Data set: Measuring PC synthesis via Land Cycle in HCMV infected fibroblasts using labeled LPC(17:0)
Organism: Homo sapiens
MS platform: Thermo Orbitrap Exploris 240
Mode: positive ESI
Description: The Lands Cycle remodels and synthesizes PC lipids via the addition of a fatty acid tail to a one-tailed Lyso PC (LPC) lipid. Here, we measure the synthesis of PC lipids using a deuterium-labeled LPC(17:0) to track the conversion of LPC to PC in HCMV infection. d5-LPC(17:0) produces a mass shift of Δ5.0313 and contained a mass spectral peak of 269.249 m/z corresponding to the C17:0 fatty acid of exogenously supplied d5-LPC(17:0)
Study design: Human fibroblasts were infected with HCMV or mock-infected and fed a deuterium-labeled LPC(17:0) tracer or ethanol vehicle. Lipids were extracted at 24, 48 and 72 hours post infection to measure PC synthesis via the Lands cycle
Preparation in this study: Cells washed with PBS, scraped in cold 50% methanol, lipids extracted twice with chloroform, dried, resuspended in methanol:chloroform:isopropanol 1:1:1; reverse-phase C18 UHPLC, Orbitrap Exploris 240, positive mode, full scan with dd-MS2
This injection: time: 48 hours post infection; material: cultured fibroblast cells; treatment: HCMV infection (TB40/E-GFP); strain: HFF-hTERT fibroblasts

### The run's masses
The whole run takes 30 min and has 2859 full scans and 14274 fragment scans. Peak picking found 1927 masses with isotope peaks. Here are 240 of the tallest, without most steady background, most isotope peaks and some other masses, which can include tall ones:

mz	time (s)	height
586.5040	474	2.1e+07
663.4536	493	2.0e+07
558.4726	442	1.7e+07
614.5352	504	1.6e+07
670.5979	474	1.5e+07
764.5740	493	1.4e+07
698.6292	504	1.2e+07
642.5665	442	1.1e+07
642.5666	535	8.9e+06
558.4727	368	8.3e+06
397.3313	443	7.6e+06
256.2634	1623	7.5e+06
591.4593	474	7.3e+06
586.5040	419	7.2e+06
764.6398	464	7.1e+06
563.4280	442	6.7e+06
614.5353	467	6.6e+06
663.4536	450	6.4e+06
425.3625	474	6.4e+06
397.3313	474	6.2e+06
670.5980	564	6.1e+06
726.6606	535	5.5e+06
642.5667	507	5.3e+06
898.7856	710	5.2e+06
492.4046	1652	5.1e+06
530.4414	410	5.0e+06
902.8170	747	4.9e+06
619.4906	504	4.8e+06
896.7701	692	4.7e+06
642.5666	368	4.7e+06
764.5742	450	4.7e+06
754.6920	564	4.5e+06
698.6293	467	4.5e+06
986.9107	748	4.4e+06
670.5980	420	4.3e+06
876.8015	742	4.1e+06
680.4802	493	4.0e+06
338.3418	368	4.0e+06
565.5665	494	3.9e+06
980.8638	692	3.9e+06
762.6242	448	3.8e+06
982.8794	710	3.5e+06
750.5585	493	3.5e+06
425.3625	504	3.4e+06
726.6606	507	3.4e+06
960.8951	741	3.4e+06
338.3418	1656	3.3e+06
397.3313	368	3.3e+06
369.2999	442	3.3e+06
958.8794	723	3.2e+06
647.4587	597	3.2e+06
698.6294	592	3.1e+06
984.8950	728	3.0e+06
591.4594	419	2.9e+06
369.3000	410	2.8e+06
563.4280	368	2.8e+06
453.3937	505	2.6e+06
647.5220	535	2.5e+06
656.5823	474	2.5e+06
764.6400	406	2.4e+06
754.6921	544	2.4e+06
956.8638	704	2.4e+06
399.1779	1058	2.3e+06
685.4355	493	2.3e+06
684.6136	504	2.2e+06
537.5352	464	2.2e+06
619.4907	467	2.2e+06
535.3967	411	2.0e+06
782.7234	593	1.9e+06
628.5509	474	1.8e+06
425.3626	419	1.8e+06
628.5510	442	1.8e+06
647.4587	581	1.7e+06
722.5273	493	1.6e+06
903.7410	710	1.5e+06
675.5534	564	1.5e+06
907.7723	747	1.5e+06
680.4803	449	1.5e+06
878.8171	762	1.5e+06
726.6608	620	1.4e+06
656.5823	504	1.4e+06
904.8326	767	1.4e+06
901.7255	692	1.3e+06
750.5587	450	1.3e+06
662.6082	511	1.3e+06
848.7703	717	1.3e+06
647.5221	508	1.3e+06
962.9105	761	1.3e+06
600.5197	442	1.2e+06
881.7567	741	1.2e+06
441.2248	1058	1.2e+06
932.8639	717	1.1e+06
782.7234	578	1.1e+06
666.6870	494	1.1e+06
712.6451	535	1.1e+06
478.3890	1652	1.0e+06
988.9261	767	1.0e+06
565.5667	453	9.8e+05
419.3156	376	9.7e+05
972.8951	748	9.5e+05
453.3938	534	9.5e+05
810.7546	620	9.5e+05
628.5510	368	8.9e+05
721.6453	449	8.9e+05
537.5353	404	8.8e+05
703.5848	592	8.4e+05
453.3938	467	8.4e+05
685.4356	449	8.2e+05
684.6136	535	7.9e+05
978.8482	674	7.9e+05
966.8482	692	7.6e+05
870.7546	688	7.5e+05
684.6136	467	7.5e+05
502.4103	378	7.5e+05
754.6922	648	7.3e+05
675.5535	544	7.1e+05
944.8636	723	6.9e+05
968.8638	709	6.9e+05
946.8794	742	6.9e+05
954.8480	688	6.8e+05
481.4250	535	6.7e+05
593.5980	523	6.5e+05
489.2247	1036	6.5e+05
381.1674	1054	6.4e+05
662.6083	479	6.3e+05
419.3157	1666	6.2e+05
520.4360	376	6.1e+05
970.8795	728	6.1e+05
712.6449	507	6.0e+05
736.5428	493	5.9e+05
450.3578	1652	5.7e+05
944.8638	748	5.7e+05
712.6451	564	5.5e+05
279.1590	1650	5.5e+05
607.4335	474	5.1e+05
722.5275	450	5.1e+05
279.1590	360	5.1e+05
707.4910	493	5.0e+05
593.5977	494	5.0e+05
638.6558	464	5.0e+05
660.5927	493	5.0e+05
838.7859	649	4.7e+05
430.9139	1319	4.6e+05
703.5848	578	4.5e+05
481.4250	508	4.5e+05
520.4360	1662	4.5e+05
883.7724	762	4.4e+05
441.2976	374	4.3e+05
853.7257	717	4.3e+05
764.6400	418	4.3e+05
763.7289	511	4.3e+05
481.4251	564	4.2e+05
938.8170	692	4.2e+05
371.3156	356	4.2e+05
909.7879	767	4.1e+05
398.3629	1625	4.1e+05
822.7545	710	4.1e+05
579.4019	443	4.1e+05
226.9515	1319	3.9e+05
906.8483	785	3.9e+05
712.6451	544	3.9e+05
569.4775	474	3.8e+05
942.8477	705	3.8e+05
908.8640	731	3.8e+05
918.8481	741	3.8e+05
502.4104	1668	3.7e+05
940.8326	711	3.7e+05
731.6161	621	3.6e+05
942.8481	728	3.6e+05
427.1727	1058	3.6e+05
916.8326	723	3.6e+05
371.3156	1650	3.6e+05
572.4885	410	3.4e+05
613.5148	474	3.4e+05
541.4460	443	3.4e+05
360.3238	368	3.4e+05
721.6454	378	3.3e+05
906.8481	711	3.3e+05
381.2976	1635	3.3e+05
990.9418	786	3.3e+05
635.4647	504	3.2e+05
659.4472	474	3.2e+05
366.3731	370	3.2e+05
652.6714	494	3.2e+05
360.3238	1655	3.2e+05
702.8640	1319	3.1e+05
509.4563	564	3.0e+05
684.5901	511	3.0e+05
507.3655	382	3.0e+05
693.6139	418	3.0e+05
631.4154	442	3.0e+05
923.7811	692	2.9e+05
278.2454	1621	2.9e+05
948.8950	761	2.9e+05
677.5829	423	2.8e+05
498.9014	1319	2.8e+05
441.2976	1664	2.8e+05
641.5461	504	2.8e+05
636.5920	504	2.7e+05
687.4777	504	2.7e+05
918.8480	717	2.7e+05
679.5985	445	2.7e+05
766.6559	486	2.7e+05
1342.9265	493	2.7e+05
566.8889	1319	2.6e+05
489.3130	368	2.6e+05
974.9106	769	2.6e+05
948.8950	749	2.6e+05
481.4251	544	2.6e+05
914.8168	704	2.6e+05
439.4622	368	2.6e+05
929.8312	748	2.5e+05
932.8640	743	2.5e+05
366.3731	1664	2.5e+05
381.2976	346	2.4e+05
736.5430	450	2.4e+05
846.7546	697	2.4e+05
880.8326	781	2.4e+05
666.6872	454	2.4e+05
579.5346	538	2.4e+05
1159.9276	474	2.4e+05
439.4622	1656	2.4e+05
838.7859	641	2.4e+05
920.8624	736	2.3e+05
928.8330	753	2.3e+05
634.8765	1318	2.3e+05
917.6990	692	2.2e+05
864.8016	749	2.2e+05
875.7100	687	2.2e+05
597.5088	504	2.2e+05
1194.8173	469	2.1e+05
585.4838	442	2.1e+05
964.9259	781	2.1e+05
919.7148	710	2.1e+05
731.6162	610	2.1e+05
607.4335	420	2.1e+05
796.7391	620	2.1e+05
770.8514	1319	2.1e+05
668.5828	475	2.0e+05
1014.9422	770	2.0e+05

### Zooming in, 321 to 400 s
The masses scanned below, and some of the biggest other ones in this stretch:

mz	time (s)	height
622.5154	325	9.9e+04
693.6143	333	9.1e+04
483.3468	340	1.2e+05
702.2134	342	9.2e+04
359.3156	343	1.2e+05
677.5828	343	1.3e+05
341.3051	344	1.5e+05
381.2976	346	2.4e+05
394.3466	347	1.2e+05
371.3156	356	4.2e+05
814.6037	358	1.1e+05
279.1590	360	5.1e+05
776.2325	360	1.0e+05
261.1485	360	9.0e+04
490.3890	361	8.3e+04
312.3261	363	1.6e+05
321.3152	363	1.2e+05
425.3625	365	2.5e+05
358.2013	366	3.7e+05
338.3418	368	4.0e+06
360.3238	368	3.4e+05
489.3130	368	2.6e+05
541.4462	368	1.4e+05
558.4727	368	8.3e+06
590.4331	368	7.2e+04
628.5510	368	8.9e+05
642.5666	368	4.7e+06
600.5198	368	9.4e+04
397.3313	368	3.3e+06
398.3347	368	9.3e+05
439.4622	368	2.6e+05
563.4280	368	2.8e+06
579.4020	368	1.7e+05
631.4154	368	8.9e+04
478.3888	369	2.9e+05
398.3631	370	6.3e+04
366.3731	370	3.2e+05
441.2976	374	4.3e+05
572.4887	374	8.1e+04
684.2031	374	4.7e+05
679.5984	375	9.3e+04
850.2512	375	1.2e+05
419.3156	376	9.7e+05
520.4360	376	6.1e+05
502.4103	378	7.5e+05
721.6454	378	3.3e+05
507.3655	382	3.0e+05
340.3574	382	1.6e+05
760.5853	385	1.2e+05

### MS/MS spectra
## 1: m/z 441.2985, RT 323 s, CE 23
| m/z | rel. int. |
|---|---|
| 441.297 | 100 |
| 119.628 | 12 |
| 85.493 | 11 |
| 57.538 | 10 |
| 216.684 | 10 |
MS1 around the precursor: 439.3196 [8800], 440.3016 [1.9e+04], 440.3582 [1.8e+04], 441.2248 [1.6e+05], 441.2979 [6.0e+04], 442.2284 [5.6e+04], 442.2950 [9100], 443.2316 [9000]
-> Tentative composition C26H42NaO4+. This ion alone may not settle the call. The spectrum may be mixed.

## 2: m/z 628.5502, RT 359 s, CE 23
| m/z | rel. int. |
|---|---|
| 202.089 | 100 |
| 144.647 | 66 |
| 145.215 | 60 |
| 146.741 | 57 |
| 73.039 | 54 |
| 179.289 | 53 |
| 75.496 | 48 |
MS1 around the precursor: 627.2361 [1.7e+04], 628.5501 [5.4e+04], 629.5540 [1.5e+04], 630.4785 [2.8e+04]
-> Tentative composition C37H74NO6+. A better scan would help confirm this. Some main peaks are unassigned, so the spectrum may be mixed.

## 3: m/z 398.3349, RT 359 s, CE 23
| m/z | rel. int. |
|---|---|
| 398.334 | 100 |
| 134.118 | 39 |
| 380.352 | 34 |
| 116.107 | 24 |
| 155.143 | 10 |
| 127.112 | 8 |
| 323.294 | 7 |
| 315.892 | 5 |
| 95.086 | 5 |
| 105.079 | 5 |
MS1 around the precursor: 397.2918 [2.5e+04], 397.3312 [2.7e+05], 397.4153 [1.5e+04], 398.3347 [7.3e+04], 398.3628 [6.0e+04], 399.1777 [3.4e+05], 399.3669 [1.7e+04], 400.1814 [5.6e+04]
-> Tentative composition C24H45O4+. The selected precursor is its M+1 isotope peak.

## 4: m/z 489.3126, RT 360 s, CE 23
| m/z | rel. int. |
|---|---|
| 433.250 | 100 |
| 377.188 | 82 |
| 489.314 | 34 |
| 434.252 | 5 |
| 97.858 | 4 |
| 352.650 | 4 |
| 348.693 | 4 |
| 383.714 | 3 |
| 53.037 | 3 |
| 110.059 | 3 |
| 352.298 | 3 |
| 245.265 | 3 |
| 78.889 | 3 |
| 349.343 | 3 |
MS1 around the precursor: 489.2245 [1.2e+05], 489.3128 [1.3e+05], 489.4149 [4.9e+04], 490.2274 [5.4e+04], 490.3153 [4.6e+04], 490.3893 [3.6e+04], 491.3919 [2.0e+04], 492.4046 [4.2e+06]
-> Tentative composition C29H46O4P+. A better scan would help confirm this. The spectrum may be mixed.
Assigned peaks: 377.188: C21H30O4P+ | 433.250: C25H38O4P+ loss of C4H8 | 489.314: C29H46O4P+ (precursor)

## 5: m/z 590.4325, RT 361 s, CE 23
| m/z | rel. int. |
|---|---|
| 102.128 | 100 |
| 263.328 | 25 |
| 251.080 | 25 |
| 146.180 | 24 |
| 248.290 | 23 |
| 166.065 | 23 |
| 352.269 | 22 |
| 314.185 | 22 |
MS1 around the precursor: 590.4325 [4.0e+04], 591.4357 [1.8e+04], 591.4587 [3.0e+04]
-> No formula scored well. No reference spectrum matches.

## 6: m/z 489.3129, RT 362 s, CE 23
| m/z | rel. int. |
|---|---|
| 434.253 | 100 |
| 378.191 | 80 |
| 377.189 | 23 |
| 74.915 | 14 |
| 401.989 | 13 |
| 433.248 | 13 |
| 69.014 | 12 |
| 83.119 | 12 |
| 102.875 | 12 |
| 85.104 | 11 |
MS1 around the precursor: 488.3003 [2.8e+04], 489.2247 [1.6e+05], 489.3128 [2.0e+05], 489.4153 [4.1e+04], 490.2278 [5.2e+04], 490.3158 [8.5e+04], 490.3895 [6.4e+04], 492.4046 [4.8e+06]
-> Tentative composition C29H46O4P+. A better scan would help confirm this. Some main peaks are unassigned, so the spectrum may be mixed. The spectrum may be mixed.

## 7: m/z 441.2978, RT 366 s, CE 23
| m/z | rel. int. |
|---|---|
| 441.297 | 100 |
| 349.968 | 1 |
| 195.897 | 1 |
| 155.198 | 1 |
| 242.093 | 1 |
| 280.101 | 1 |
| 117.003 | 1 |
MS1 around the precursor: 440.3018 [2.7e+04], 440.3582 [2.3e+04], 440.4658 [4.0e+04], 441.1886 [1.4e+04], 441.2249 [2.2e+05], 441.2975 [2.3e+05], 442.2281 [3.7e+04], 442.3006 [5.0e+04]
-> The ion is C26H42NaO4+. This ion alone may not settle the call. The spectrum may be mixed.

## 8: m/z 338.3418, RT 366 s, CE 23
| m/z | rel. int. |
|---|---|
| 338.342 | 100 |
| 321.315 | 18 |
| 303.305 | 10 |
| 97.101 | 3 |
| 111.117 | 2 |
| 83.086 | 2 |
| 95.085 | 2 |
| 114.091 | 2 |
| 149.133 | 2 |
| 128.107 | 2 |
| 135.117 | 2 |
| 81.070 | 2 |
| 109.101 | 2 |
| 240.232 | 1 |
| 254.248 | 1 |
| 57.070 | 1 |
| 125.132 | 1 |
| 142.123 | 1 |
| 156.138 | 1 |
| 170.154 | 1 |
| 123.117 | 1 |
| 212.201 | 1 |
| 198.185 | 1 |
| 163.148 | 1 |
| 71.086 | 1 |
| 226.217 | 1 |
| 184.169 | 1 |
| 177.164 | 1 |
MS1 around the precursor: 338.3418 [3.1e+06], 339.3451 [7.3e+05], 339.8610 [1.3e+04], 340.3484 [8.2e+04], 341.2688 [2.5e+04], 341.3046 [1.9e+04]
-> Ion C22H44NO+, likely [M+H]+ of C22H43NO; structure open. Likely class: Fatty Acyls.
Assigned peaks: 57.070: C4H9+ | 71.086: C5H11+ | 81.070: C6H9+ | 83.086: C6H11+ | 95.085: C7H11+ | 97.101: C7H13+ | 109.101: C8H13+ | 111.117: C8H15+ | 114.091: C6H12NO+ | 123.117: C9H15+ | 125.132: C9H17+ | 128.107: C7H14NO+ | 135.117: C10H15+ | 142.123: C8H16NO+ | 149.133: C11H17+ | 156.138: C9H18NO+ | 163.148: C12H19+ | 170.154: C10H20NO+ | 177.164: C13H21+ | 184.169: C11H22NO+ | 198.185: C12H24NO+ | 212.201: C13H26NO+ | 226.217: C14H28NO+ | 240.232: C15H30NO+ loss of C7H14 | 254.248: C16H32NO+ loss of C6H12 | 303.305: C22H39+ loss of H2O + NH3 | 321.315: C22H41O+ loss of NH3 | 338.342: C22H44NO+ (precursor)

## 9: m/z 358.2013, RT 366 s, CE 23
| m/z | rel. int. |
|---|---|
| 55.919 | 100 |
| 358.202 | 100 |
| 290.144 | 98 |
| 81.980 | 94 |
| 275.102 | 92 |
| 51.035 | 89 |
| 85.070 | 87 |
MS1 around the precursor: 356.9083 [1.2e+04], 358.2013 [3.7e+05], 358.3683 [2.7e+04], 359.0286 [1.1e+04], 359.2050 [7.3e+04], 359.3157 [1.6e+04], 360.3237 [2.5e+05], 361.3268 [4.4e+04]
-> The ion is C21H28NO4+. A better scan would help confirm this.

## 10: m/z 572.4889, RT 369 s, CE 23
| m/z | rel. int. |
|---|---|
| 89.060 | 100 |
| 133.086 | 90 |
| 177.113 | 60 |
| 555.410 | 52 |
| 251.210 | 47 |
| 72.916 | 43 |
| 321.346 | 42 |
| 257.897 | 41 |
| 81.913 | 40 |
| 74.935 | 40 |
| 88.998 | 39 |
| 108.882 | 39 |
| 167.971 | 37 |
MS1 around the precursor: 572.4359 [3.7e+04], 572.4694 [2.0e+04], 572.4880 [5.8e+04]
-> Tentative composition C33H66NO6+. A better scan would help confirm this. Some main peaks are unassigned, so the spectrum may be mixed.

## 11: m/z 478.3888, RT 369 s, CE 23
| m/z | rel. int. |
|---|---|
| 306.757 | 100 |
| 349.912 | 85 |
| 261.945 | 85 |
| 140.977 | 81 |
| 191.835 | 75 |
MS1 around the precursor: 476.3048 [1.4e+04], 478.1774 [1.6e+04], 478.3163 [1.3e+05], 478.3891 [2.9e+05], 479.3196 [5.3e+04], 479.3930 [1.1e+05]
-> Tentative composition C29H52NO4+. A better scan would help confirm this. Some main peaks are unassigned, so the spectrum may be mixed.

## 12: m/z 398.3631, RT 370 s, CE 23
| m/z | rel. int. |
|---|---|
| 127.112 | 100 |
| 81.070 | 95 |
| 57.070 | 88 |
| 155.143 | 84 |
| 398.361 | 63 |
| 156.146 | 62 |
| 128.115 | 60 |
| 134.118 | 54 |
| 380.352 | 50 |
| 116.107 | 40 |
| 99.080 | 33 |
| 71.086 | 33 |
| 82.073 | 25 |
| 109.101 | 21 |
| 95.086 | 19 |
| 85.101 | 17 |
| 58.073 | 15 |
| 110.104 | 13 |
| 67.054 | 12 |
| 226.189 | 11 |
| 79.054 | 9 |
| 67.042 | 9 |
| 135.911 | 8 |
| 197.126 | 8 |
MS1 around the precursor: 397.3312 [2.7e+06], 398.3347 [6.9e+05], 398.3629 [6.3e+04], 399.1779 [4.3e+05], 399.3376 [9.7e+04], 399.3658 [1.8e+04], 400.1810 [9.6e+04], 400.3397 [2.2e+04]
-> Neutral losses: H2O to 380.352. Candidate ion formulas, none certain: C24H48NO3+, score 0.94. Top candidate: [M+H]+ of C24H47NO3. Under C24H48NO3+: peaks explained: 380.352 C24H46NO2+, 155.143 C10H19O+, 134.118 C6H16NO2+, 127.112 C8H15O+, 116.107 C6H14NO+, 109.101 C8H13+, 99.080 C6H11O+, 95.086 C7H11+, 85.101 C6H13+, 81.070 C6H9+, 79.054 C6H7+, 71.086 C5H11+, 67.054 C5H7+, 57.070 C4H9+. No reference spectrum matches. The spectrum may be mixed.

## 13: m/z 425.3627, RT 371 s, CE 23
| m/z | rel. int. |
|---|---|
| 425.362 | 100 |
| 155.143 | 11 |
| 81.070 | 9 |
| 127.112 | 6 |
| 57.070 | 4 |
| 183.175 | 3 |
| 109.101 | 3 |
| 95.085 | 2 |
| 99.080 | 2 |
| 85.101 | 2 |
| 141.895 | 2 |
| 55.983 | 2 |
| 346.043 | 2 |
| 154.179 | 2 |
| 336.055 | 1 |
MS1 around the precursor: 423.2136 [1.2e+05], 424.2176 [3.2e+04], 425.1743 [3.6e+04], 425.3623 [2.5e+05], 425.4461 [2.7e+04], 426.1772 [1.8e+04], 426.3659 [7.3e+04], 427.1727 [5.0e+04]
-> The ion is C26H49O4+.
Assigned peaks: 57.070: C4H9+ | 81.070: C6H9+ | 85.101: C6H13+ | 95.085: C7H11+ | 99.080: C6H11O+ | 109.101: C8H13+ | 127.112: C8H15O+ | 155.143: C10H19O+ | 183.175: C12H23O+ | 425.362: C26H49O4+ (precursor)

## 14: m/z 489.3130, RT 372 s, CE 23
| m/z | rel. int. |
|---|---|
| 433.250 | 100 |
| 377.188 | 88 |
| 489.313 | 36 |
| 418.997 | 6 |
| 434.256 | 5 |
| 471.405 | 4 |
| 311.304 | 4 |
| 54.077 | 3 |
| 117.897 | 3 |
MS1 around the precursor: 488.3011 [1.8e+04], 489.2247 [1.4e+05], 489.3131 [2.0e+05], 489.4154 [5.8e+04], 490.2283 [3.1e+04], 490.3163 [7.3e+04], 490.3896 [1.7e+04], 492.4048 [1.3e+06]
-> Ion C29H46O4P+, likely [M+H]+ of C29H45O4P; structure open. The spectrum may be mixed.
Assigned peaks: 377.188: C21H30O4P+ | 433.250: C25H38O4P+ loss of C4H8 | 489.313: C29H46O4P+ (precursor)
Chance of each structure for C29H45O4P [M+H]+: bis(2,4-ditert-butylphenyl) methyl phosphate, COP(=O)(Oc1ccc(C(C)(C)C)cc1C(C)(C)C)Oc1ccc(C(C)(C)C)cc1C(C)(C)C (28%) | none of these (72%)

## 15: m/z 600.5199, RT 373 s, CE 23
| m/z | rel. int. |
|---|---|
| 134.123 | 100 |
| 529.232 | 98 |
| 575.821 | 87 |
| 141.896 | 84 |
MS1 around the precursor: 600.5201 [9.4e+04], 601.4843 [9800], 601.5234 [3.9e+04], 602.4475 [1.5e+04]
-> The ion is C35H70NO6+. A better scan would help confirm this. Some main peaks are unassigned, so the spectrum may be mixed.

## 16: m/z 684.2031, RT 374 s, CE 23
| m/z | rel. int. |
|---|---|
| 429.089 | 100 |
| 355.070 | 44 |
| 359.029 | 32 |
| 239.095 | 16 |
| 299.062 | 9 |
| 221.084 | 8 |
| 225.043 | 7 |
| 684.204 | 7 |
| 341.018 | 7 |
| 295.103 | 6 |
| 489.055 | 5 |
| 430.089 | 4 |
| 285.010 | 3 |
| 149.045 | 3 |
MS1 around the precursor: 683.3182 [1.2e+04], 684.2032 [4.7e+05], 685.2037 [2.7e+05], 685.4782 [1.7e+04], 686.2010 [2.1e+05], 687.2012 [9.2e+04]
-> Likely siloxane background ion.

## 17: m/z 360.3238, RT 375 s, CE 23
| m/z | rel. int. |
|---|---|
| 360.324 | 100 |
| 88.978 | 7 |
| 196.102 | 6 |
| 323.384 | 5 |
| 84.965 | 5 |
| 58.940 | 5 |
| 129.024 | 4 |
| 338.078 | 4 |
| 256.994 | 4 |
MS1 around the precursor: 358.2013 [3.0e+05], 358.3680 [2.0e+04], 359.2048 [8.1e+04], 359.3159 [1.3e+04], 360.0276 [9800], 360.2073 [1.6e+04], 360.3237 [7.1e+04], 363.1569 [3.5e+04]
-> Appears at about the same time as scan 8, and together they fit one molecule, C22H43NO, as [M+H]+ there and [M+Na]+ here. The ion is then C22H43NNaO+.

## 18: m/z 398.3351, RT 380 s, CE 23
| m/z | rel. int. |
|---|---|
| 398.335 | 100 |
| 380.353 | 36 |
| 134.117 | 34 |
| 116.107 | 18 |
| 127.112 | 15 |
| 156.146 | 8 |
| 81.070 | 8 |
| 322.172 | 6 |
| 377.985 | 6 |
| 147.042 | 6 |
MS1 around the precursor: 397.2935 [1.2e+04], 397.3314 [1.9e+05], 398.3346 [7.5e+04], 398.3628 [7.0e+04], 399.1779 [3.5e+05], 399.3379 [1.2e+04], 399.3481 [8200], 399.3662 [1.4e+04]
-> Tentative composition C24H45O4+. The selected precursor is its M+1 isotope peak.

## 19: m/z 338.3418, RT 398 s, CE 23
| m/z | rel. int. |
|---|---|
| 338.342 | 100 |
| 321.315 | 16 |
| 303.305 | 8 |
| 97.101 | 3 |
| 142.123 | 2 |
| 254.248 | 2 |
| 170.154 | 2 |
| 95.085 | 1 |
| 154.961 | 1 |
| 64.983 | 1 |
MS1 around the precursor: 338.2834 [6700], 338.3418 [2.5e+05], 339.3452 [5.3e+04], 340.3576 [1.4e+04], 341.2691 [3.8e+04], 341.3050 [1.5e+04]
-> Tentatively the lipid FA 22:1 amide (C22H43NO, [M+H]+).
Assigned peaks: 95.085: C7H11+ | 97.101: C7H13+ | 142.123: C8H16NO+ | 170.154: C10H20NO+ | 254.248: C16H32NO+ loss of C6H12 | 303.305: C22H39+ loss of H2O + NH3 | 321.315: C22H41O+ loss of NH3 | 338.342: C22H44NO+ (precursor)

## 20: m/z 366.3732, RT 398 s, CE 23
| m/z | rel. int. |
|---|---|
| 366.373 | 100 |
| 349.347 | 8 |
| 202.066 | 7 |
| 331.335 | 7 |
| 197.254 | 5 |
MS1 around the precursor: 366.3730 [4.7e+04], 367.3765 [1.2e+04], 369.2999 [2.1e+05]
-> Tentative composition C24H48NO+.
Assigned peaks: 331.335: C24H43+ loss of H2O + NH3 | 349.347: C24H45O+ loss of NH3 | 366.373: C24H48NO+ (precursor)

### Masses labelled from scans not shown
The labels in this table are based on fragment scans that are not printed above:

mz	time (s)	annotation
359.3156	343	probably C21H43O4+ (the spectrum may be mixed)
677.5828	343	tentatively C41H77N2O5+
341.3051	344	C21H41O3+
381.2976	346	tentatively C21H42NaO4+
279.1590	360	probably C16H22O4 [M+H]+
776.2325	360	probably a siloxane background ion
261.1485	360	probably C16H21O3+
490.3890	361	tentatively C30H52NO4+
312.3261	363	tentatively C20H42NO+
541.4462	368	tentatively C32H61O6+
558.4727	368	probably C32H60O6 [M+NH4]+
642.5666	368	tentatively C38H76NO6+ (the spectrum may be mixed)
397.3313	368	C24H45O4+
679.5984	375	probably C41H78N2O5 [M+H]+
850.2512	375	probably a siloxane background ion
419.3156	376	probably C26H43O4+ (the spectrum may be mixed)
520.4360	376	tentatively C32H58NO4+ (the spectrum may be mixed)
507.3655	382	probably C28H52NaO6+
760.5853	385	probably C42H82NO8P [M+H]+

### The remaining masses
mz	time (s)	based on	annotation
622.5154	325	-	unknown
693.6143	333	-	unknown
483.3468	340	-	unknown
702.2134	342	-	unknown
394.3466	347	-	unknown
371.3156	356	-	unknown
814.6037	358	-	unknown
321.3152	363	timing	probably [M+H-NH3]+ of the molecule that gives 338.3418 (tentatively FA 22:1 amide), usually a lab contaminant
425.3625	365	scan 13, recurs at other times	C26H49O4+ (perhaps background, or a peak's tail)
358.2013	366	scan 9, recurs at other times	probably C21H28NO4+ (perhaps background, or a peak's tail)
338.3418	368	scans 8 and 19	tentatively FA 22:1 amide, C22H43NO [M+H]+, usually a lab contaminant
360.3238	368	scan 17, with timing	probably [M+Na]+ of the molecule that gives 338.3418 (tentatively FA 22:1 amide), usually a lab contaminant
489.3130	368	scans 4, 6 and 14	probably C29H45O4P [M+H]+ (the spectrum may be mixed)
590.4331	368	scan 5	unknown
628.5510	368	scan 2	tentatively C37H74NO6+ (the spectrum may be mixed)
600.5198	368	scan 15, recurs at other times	probably C35H70NO6+ (the spectrum may be mixed) (perhaps background, or a peak's tail)
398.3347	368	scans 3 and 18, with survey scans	probably an isotope peak of 397.3313
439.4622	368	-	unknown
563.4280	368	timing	probably [M+Na]+ of the molecule that gives 558.4727 (C32H60O6)
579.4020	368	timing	probably [M+K]+ of the molecule that gives 558.4727 (C32H60O6)
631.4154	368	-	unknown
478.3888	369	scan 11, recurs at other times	tentatively C29H52NO4+ (the spectrum may be mixed) (perhaps background, or a peak's tail)
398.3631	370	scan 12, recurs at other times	unknown (perhaps background, or a peak's tail)
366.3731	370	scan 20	tentatively C24H48NO+
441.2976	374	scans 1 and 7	tentatively C26H42NaO4+ (the spectrum may be mixed)
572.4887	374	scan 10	tentatively C33H66NO6+ (the spectrum may be mixed)
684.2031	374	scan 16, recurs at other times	probably a siloxane background ion (perhaps background, or a peak's tail)
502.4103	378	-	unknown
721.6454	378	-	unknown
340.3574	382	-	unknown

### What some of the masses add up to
- At 368 s, 3 masses probably come from one molecule, tentatively FA 22:1 amide (C22H43NO), usually a lab contaminant: 338.3418 [M+H]+, 360.3238 [M+Na]+ and 321.3152 [M+H-NH3]+.
- At 368 s, 3 masses probably come from one molecule, C32H60O6: 558.4727 [M+NH4]+, 563.4280 [M+Na]+ and 579.4020 [M+K]+.